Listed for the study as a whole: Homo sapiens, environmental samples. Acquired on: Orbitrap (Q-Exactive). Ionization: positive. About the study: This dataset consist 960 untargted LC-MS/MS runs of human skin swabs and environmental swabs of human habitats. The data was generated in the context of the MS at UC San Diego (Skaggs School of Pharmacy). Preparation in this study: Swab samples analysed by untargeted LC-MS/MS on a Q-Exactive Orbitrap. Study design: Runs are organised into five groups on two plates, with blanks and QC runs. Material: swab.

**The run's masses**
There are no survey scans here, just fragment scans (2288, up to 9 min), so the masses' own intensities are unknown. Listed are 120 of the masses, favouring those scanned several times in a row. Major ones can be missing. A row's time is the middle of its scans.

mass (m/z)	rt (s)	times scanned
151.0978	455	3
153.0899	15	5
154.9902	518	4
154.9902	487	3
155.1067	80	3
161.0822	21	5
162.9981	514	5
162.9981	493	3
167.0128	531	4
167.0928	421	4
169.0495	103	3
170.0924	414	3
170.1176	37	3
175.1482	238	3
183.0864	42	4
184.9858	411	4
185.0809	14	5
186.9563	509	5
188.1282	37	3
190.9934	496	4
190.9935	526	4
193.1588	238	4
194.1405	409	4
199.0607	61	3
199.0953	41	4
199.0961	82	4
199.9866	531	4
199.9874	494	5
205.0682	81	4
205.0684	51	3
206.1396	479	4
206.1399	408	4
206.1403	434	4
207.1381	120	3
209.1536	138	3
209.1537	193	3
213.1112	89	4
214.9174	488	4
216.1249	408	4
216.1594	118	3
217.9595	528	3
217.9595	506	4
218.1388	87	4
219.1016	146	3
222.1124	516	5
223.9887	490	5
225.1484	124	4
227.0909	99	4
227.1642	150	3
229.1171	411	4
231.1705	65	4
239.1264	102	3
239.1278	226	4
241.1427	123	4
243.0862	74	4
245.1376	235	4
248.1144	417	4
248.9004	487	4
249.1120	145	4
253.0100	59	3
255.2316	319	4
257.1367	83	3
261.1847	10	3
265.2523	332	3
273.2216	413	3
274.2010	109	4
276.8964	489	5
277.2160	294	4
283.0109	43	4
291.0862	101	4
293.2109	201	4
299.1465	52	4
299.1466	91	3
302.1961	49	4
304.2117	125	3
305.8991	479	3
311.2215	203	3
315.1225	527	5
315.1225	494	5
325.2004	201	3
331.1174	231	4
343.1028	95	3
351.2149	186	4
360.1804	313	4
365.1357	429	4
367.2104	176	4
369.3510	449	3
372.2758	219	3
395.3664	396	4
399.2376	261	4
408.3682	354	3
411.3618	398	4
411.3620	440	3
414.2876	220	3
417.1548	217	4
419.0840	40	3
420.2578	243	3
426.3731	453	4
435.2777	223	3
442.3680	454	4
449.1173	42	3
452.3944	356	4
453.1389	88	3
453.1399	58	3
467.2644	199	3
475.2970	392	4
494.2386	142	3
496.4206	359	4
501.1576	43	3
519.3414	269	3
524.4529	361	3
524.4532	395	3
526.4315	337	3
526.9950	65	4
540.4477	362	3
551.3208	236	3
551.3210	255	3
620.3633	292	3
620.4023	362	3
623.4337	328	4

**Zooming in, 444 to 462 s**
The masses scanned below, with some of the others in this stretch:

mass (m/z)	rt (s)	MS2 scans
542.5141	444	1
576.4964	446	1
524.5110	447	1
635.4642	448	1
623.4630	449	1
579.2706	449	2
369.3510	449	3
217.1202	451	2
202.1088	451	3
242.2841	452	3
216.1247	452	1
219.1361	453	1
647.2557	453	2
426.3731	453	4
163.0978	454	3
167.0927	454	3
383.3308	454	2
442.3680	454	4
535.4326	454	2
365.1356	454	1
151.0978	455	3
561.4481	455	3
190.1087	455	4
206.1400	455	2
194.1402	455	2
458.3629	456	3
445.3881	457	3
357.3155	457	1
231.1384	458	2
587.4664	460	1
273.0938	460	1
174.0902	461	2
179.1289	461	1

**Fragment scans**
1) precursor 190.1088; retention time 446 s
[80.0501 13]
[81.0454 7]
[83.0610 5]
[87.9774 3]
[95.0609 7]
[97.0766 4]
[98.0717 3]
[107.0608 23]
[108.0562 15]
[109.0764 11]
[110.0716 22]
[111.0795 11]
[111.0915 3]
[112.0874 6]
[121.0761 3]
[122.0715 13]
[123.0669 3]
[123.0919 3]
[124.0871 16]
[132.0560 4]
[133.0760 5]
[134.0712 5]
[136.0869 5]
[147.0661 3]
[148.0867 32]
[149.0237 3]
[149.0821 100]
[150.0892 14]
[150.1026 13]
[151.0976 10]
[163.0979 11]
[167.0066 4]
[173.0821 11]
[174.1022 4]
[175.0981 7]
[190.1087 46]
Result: Ion formula C9H12N5+; adduct and structure open.
Assigned peaks:
  80.0501 = C5H6N+
  81.0454 = C4H5N2+
  83.0610 = C4H7N2+
  95.0609 = C5H7N2+ loss of C4H5N3
  97.0766 = C5H9N2+ loss of C4H3N3
  107.0608 = C6H7N2+ loss of C3H5N3
  108.0562 = C5H6N3+ loss of C4H6N2
  109.0764 = C6H9N2+ loss of C3H3N3
  110.0716 = C5H8N3+ loss of C4H4N2
  112.0874 = C5H10N3+ loss of C4H2N2
  122.0715 = C6H8N3+ loss of C3H4N2
  124.0871 = C6H10N3+ loss of C3H2N2
  133.0760 = C8H9N2+ loss of CH3N3
  134.0712 = C7H8N3+ loss of C2H4N2
  136.0869 = C7H10N3+ loss of C2H2N2
  148.0867 = C8H10N3+ loss of CH2N2
  149.0821 = C7H9N4+ loss of C2H3N
  150.1026 = C8H12N3+ loss of CN2
  151.0976 = C7H11N4+ loss of C2HN
  163.0979 = C8H11N4+ loss of HCN
  173.0821 = C9H9N4+ loss of NH3
  190.1087 = precursor

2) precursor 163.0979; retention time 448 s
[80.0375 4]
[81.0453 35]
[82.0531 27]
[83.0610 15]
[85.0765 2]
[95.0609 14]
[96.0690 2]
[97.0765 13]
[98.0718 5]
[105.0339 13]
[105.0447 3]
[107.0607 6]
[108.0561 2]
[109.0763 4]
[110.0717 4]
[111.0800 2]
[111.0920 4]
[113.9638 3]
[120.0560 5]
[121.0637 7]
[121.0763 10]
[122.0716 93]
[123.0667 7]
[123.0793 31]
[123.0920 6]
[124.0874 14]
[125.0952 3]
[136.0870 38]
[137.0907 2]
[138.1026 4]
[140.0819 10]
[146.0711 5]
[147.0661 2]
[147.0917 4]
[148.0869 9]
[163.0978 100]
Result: Ion formula C8H11N4+; adduct and structure open.
Assigned peaks:
  81.0453 = C4H5N2+ loss of C4H6N2
  83.0610 = C4H7N2+ loss of C4H4N2
  95.0609 = C5H7N2+ loss of C3H4N2
  97.0765 = C5H9N2+ loss of C3H2N2
  98.0718 = C4H8N3+ loss of C4H3N
  107.0607 = C6H7N2+ loss of C2H4N2
  109.0763 = C6H9N2+ loss of C2H2N2
  110.0717 = C5H8N3+ loss of C3H3N
  120.0560 = C6H6N3+ loss of C2H5N
  121.0763 = C7H9N2+ loss of CH2N2
  122.0716 = C6H8N3+ loss of C2H3N
  124.0874 = C6H10N3+ loss of C2HN
  136.0870 = C7H10N3+ loss of HCN
  146.0711 = C8H8N3+ loss of NH3
  163.0978 = precursor

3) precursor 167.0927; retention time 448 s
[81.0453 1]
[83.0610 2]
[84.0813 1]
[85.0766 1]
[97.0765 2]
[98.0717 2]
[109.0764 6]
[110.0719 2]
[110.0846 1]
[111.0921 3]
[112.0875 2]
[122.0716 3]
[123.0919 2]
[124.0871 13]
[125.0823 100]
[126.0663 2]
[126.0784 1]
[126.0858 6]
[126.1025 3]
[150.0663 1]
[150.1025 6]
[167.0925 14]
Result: Likely formula C7H10N4O ([M+H]+, ion C7H11N4O+).
Assigned peaks:
  109.0764 = C6H9N2+ loss of CH2N2O
  124.0871 = C6H10N3+ loss of HNCO
  125.0823 = C5H9N4+ loss of C2H2O
  167.0925 = precursor
Structure candidates for C7H10N4O [M+H]+, most likely first:
  CC(=O)Nc1nc(C)nc(C)n1 (in silico), p=0.06
  CC(=O)Nc1nnc(C)c(C)n1 (in silico), p=0.05
  N-[6-(methylamino)pyrimidin-4-yl]acetamide, CNc1cc(NC(C)=O)ncn1, p=0.04
  something else, p=0.85

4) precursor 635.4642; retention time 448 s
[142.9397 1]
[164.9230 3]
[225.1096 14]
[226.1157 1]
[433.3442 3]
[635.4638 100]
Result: Likely formula C39H64O5 ([M+Na]+, ion C39H64NaO5+). Likely class: Steroids and steroid derivatives.
Assigned peaks:
  225.1096 = C10H18NaO4+
  433.3442 = C29H46NaO+
  635.4638 = precursor
Structure candidates for C39H64O5 [M+Na]+, most likely first:
  CC(C)CCCC(C)C1CCC2C3CC=C4CC(CC=O)(OC(=O)CCCCCCCCC(=O)O)CCC4(C)C3CCC12C, p=0.12
  CCC(CCC(C)C1CCC2C3C(=O)C=C4CC(OC(=O)CCCCCCCCC(=O)O)CCC4(C)C3CCC12C)C(C)C (in silico), p=0.03
  something else, p=0.85

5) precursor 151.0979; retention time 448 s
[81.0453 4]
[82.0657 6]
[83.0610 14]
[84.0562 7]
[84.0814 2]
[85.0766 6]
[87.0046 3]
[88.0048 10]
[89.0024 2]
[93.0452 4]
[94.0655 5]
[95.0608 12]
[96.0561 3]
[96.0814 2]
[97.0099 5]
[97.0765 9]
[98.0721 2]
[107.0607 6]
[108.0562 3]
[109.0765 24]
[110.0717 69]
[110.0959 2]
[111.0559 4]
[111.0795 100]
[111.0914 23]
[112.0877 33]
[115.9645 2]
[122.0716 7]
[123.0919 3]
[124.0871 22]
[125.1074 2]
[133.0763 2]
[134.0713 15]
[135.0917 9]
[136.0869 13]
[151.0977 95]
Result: Ion formula C7H11N4+; adduct and structure open.
Assigned peaks:
  81.0453 = C4H5N2+ loss of C3H6N2
  82.0657 = C5H8N+ loss of C2H3N3
  83.0610 = C4H7N2+ loss of C3H4N2
  84.0562 = C3H6N3+ loss of C4H5N
  85.0766 = C4H9N2+ loss of C3H2N2
  93.0452 = C5H5N2+ loss of C2H6N2
  94.0655 = C6H8N+ loss of CH3N3
  95.0608 = C5H7N2+ loss of C2H4N2
  97.0765 = C5H9N2+ loss of C2H2N2
  107.0607 = C6H7N2+ loss of CH4N2
  109.0765 = C6H9N2+ loss of CH2N2
  110.0717 = C5H8N3+ loss of C2H3N
  111.0914 = C6H11N2+ loss of CN2
  112.0877 = C5H10N3+ loss of C2HN
  122.0716 = C6H8N3+ loss of CH3N
  124.0871 = C6H10N3+ loss of HCN
  134.0713 = C7H8N3+ loss of NH3
  151.0977 = precursor

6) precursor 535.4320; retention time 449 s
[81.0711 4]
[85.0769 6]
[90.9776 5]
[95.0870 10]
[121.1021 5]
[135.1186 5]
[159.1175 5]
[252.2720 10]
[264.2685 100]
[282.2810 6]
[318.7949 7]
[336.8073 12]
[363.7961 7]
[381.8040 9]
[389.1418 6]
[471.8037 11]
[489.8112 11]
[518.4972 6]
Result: Low-mass fragments fit 159.1175 C12H15+, 85.0769 C4H9N2+.

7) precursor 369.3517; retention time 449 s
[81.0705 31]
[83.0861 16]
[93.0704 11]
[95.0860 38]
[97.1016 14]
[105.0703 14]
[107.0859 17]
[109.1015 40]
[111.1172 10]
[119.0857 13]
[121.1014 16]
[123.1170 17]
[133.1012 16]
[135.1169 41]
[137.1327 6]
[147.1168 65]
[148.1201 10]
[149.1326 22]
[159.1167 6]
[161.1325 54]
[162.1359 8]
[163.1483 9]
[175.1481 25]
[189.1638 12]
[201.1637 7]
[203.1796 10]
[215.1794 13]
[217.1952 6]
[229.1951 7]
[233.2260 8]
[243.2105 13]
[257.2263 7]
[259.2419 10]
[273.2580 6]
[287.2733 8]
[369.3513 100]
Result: Ion formula C27H45+; adduct and structure open. Likely class: Steroids and steroid derivatives.
Assigned peaks:
  81.0705 = C6H9+
  83.0861 = C6H11+
  93.0704 = C7H9+
  95.0860 = C7H11+
  97.1016 = C7H13+
  105.0703 = C8H9+
  107.0859 = C8H11+
  109.1015 = C8H13+
  111.1172 = C8H15+
  119.0857 = C9H11+
  123.1170 = C9H15+
  133.1012 = C10H13+
  135.1169 = C10H15+
  137.1327 = C10H17+
  147.1168 = C11H15+
  149.1326 = C11H17+
  159.1167 = C12H15+
  161.1325 = C12H17+
  163.1483 = C12H19+
  175.1481 = C13H19+
  189.1638 = C14H21+
  201.1637 = C15H21+
  203.1796 = C15H23+
  215.1794 = C16H23+
  217.1952 = C16H25+
  229.1951 = C17H25+
  233.2260 = C17H29+
  243.2105 = C18H27+
  257.2263 = C19H29+
  259.2419 = C19H31+
  273.2580 = C20H33+ loss of C7H12
  287.2733 = C21H35+ loss of C6H10
  369.3513 = precursor

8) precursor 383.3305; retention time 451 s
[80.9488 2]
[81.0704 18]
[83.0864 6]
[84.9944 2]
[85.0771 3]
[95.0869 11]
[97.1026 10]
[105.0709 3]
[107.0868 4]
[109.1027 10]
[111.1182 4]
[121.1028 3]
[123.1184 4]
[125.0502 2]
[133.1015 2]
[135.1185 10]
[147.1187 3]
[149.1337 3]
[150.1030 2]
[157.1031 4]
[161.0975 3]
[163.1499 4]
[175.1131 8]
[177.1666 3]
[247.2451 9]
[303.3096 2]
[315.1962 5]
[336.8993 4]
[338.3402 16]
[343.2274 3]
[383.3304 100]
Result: Ion formula C27H43O+; adduct and structure open.

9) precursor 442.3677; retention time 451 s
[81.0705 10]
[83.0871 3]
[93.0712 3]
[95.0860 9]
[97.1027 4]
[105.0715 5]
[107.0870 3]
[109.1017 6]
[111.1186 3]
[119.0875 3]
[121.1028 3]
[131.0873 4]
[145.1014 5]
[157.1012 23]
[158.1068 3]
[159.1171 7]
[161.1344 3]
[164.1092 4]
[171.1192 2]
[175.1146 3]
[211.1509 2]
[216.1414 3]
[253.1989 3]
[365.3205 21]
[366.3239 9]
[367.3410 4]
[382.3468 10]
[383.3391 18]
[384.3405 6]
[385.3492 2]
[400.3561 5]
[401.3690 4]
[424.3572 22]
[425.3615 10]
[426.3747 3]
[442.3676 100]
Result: Level 4: C29H48NO2+.
Assigned peaks:
  81.0705 = C6H9+
  95.0860 = C7H11+
  109.1017 = C8H13+
  145.1014 = C11H13+
  157.1012 = C12H13+
  159.1171 = C12H15+
  365.3205 = C27H41+ loss of C2H7NO2
  382.3468 = C27H44N+ loss of C2H4O2
  400.3561 = C27H46NO+ loss of C2H2O
  424.3572 = C29H46NO+ loss of H2O
  442.3676 = precursor

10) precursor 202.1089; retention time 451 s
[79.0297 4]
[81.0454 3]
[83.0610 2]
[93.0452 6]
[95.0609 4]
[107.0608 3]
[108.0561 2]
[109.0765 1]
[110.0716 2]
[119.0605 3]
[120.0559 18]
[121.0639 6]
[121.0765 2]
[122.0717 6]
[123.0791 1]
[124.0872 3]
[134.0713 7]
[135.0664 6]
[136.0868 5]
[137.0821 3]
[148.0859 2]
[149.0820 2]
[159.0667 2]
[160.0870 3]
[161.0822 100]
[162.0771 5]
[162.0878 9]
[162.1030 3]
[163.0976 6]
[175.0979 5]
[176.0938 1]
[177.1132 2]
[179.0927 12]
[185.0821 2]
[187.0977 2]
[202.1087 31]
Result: Ion formula C10H12N5+; adduct and structure open.
Assigned peaks:
  93.0452 = C5H5N2+
  95.0609 = C5H7N2+
  120.0559 = C6H6N3+ loss of C4H6N2
  122.0717 = C6H8N3+ loss of C4H4N2
  134.0713 = C7H8N3+ loss of C3H4N2
  135.0664 = C6H7N4+ loss of C4H5N
  136.0868 = C7H10N3+ loss of C3H2N2
  161.0822 = C8H9N4+ loss of C2H3N
  162.0771 = C7H8N5+ loss of C3H4
  163.0976 = C8H11N4+ loss of C2HN
  175.0979 = C9H11N4+ loss of HCN
  202.1087 = precursor

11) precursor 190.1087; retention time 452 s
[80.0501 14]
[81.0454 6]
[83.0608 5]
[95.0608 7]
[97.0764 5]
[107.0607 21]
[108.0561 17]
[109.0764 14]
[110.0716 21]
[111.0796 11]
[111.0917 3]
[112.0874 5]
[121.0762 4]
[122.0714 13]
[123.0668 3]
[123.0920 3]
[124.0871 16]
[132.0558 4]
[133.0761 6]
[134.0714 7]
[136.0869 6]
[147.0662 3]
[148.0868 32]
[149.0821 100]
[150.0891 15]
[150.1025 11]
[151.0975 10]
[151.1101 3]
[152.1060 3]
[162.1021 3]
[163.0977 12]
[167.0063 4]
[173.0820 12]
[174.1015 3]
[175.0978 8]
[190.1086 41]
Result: Ion formula C9H12N5+; adduct and structure open.
Assigned peaks:
  80.0501 = C5H6N+
  81.0454 = C4H5N2+
  83.0608 = C4H7N2+
  95.0608 = C5H7N2+ loss of C4H5N3
  97.0764 = C5H9N2+ loss of C4H3N3
  107.0607 = C6H7N2+ loss of C3H5N3
  108.0561 = C5H6N3+ loss of C4H6N2
  109.0764 = C6H9N2+ loss of C3H3N3
  110.0716 = C5H8N3+ loss of C4H4N2
  112.0874 = C5H10N3+ loss of C4H2N2
  122.0714 = C6H8N3+ loss of C3H4N2
  124.0871 = C6H10N3+ loss of C3H2N2
  133.0761 = C8H9N2+ loss of CH3N3
  134.0714 = C7H8N3+ loss of C2H4N2
  136.0869 = C7H10N3+ loss of C2H2N2
  148.0868 = C8H10N3+ loss of CH2N2
  149.0821 = C7H9N4+ loss of C2H3N
  150.1025 = C8H12N3+ loss of CN2
  151.0975 = C7H11N4+ loss of C2HN
  163.0977 = C8H11N4+ loss of HCN
  173.0820 = C9H9N4+ loss of NH3
  190.1086 = precursor

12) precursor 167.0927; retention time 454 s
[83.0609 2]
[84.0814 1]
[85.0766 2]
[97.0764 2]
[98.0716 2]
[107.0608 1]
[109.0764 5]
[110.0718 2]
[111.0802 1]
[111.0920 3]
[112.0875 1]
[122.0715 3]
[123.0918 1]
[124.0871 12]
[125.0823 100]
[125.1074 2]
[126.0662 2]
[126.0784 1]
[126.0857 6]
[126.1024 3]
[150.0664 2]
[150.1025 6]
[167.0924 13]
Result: Likely formula C7H10N4O ([M+H]+, ion C7H11N4O+).
Assigned peaks:
  109.0764 = C6H9N2+ loss of CH2N2O
  124.0871 = C6H10N3+ loss of HNCO
  125.0823 = C5H9N4+ loss of C2H2O
  167.0924 = precursor
Structure candidates for C7H10N4O [M+H]+, most likely first:
  CC(=O)Nc1nc(C)nc(C)n1 (in silico), p=0.06
  CC(=O)Nc1nnc(C)c(C)n1 (in silico), p=0.05
  N-[6-(methylamino)pyrimidin-4-yl]acetamide, CNc1cc(NC(C)=O)ncn1, p=0.04
  something else, p=0.85

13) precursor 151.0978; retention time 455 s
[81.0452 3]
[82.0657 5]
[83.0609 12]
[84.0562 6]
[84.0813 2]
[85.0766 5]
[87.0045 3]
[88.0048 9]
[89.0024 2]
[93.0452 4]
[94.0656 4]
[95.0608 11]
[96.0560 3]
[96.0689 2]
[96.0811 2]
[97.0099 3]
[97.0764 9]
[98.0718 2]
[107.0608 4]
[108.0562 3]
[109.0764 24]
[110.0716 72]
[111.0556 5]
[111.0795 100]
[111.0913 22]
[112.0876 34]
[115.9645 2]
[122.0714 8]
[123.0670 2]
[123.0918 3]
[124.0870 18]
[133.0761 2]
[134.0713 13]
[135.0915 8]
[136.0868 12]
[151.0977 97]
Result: Ion formula C7H11N4+; adduct and structure open.
Assigned peaks:
  82.0657 = C5H8N+ loss of C2H3N3
  83.0609 = C4H7N2+ loss of C3H4N2
  84.0562 = C3H6N3+ loss of C4H5N
  85.0766 = C4H9N2+ loss of C3H2N2
  93.0452 = C5H5N2+ loss of C2H6N2
  95.0608 = C5H7N2+ loss of C2H4N2
  97.0764 = C5H9N2+ loss of C2H2N2
  107.0608 = C6H7N2+ loss of CH4N2
  109.0764 = C6H9N2+ loss of CH2N2
  110.0716 = C5H8N3+ loss of C2H3N
  111.0913 = C6H11N2+ loss of CN2
  112.0876 = C5H10N3+ loss of C2HN
  122.0714 = C6H8N3+ loss of CH3N
  124.0870 = C6H10N3+ loss of HCN
  134.0713 = C7H8N3+ loss of NH3
  151.0977 = precursor

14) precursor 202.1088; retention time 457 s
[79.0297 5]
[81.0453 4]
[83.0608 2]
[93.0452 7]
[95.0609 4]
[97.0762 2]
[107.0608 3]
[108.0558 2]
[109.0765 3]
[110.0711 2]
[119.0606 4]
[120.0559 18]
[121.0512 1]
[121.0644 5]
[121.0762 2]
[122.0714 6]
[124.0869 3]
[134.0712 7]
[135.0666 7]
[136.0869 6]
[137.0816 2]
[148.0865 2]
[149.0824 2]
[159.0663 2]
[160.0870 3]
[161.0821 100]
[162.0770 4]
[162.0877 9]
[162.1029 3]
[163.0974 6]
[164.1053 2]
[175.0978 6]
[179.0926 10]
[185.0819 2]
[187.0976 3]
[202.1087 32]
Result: Ion formula C10H12N5+; adduct and structure open.
Assigned peaks:
  79.0297 = C4H3N2+
  93.0452 = C5H5N2+
  120.0559 = C6H6N3+ loss of C4H6N2
  122.0714 = C6H8N3+ loss of C4H4N2
  134.0712 = C7H8N3+ loss of C3H4N2
  135.0666 = C6H7N4+ loss of C4H5N
  136.0869 = C7H10N3+ loss of C3H2N2
  161.0821 = C8H9N4+ loss of C2H3N
  162.0770 = C7H8N5+ loss of C3H4
  163.0974 = C8H11N4+ loss of C2HN
  175.0978 = C9H11N4+ loss of HCN
  202.1087 = precursor

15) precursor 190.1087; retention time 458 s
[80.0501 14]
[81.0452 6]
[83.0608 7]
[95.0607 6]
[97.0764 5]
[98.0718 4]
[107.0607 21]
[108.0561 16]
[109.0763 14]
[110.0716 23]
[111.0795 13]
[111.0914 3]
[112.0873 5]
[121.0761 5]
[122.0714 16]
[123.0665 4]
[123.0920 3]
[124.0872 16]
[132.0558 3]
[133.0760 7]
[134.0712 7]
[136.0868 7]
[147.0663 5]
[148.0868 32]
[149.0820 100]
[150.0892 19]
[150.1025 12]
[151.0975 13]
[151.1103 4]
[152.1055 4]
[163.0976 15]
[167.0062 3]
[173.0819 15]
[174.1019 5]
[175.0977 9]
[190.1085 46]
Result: Ion formula C9H12N5+; adduct and structure open.
Assigned peaks:
  80.0501 = C5H6N+
  81.0452 = C4H5N2+
  83.0608 = C4H7N2+
  95.0607 = C5H7N2+ loss of C4H5N3
  97.0764 = C5H9N2+ loss of C4H3N3
  98.0718 = C4H8N3+ loss of C5H4N2
  107.0607 = C6H7N2+ loss of C3H5N3
  108.0561 = C5H6N3+ loss of C4H6N2
  109.0763 = C6H9N2+ loss of C3H3N3
  110.0716 = C5H8N3+ loss of C4H4N2
  112.0873 = C5H10N3+ loss of C4H2N2
  121.0761 = C7H9N2+ loss of C2H3N3
  122.0714 = C6H8N3+ loss of C3H4N2
  124.0872 = C6H10N3+ loss of C3H2N2
  133.0760 = C8H9N2+ loss of CH3N3
  134.0712 = C7H8N3+ loss of C2H4N2
  136.0868 = C7H10N3+ loss of C2H2N2
  147.0663 = C7H7N4+ loss of C2H5N
  148.0868 = C8H10N3+ loss of CH2N2
  149.0820 = C7H9N4+ loss of C2H3N
  150.0892 = C7H10N4+•
  150.1025 = C8H12N3+ loss of CN2
  151.0975 = C7H11N4+ loss of C2HN
  163.0976 = C8H11N4+ loss of HCN
  173.0819 = C9H9N4+ loss of NH3
  190.1085 = precursor

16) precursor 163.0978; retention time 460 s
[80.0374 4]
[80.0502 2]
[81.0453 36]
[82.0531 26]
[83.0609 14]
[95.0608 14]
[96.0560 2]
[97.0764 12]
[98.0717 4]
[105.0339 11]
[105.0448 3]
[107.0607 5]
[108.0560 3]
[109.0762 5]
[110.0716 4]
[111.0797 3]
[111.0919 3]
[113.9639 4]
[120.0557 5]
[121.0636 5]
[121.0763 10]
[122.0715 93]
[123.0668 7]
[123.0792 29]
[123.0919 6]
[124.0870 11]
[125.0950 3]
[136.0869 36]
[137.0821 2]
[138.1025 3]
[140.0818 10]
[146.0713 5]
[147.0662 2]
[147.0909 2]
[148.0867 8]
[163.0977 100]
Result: Ion formula C8H11N4+; adduct and structure open.
Assigned peaks:
  81.0453 = C4H5N2+ loss of C4H6N2
  83.0609 = C4H7N2+ loss of C4H4N2
  95.0608 = C5H7N2+ loss of C3H4N2
  97.0764 = C5H9N2+ loss of C3H2N2
  98.0717 = C4H8N3+ loss of C4H3N
  107.0607 = C6H7N2+ loss of C2H4N2
  109.0762 = C6H9N2+ loss of C2H2N2
  110.0716 = C5H8N3+ loss of C3H3N
  120.0557 = C6H6N3+ loss of C2H5N
  121.0763 = C7H9N2+ loss of CH2N2
  122.0715 = C6H8N3+ loss of C2H3N
  124.0870 = C6H10N3+ loss of C2HN
  136.0869 = C7H10N3+ loss of HCN
  146.0713 = C8H8N3+ loss of NH3
  163.0977 = precursor

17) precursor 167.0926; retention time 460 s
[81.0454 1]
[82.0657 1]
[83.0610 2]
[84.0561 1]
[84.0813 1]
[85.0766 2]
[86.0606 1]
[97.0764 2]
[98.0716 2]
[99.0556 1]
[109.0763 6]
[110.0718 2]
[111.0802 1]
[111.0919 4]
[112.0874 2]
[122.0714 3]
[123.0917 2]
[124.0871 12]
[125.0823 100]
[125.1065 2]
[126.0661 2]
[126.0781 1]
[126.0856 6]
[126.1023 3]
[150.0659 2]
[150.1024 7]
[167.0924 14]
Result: Likely formula C7H10N4O ([M+H]+, ion C7H11N4O+). Likely class: Organonitrogen compounds.
Assigned peaks:
  109.0763 = C6H9N2+ loss of CH2N2O
  124.0871 = C6H10N3+ loss of HNCO
  125.0823 = C5H9N4+ loss of C2H2O
  167.0924 = precursor
Structure candidates for C7H10N4O [M+H]+, most likely first:
  CC(=O)Nc1nc(C)nc(C)n1 (in silico), p=0.06
  CC(=O)Nc1nnc(C)c(C)n1 (in silico), p=0.05
  N-[6-(methylamino)pyrimidin-4-yl]acetamide, CNc1cc(NC(C)=O)ncn1, p=0.04
  something else, p=0.85

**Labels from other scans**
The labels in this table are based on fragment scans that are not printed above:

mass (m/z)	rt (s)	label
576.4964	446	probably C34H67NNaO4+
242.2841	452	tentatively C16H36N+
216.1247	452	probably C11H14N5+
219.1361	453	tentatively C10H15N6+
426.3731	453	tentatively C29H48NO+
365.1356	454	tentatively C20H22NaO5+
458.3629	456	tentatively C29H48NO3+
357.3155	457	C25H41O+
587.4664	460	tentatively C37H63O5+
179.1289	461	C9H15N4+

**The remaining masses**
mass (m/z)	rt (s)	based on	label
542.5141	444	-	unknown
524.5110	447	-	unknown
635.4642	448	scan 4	probably C39H64O5 [M+Na]+
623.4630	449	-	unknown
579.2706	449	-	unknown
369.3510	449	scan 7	C27H45+
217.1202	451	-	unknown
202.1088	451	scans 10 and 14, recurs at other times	C10H12N5+ (perhaps background, or a peak's tail)
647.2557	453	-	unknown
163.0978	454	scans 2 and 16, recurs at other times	C8H11N4+ (perhaps background, or a peak's tail)
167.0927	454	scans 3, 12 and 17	probably C7H10N4O [M+H]+
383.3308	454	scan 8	probably C27H43O+
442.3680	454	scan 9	C29H48NO2+
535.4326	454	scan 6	unknown
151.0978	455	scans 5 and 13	C7H11N4+
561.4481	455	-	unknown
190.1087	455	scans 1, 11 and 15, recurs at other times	C9H12N5+ (perhaps background, or a peak's tail)
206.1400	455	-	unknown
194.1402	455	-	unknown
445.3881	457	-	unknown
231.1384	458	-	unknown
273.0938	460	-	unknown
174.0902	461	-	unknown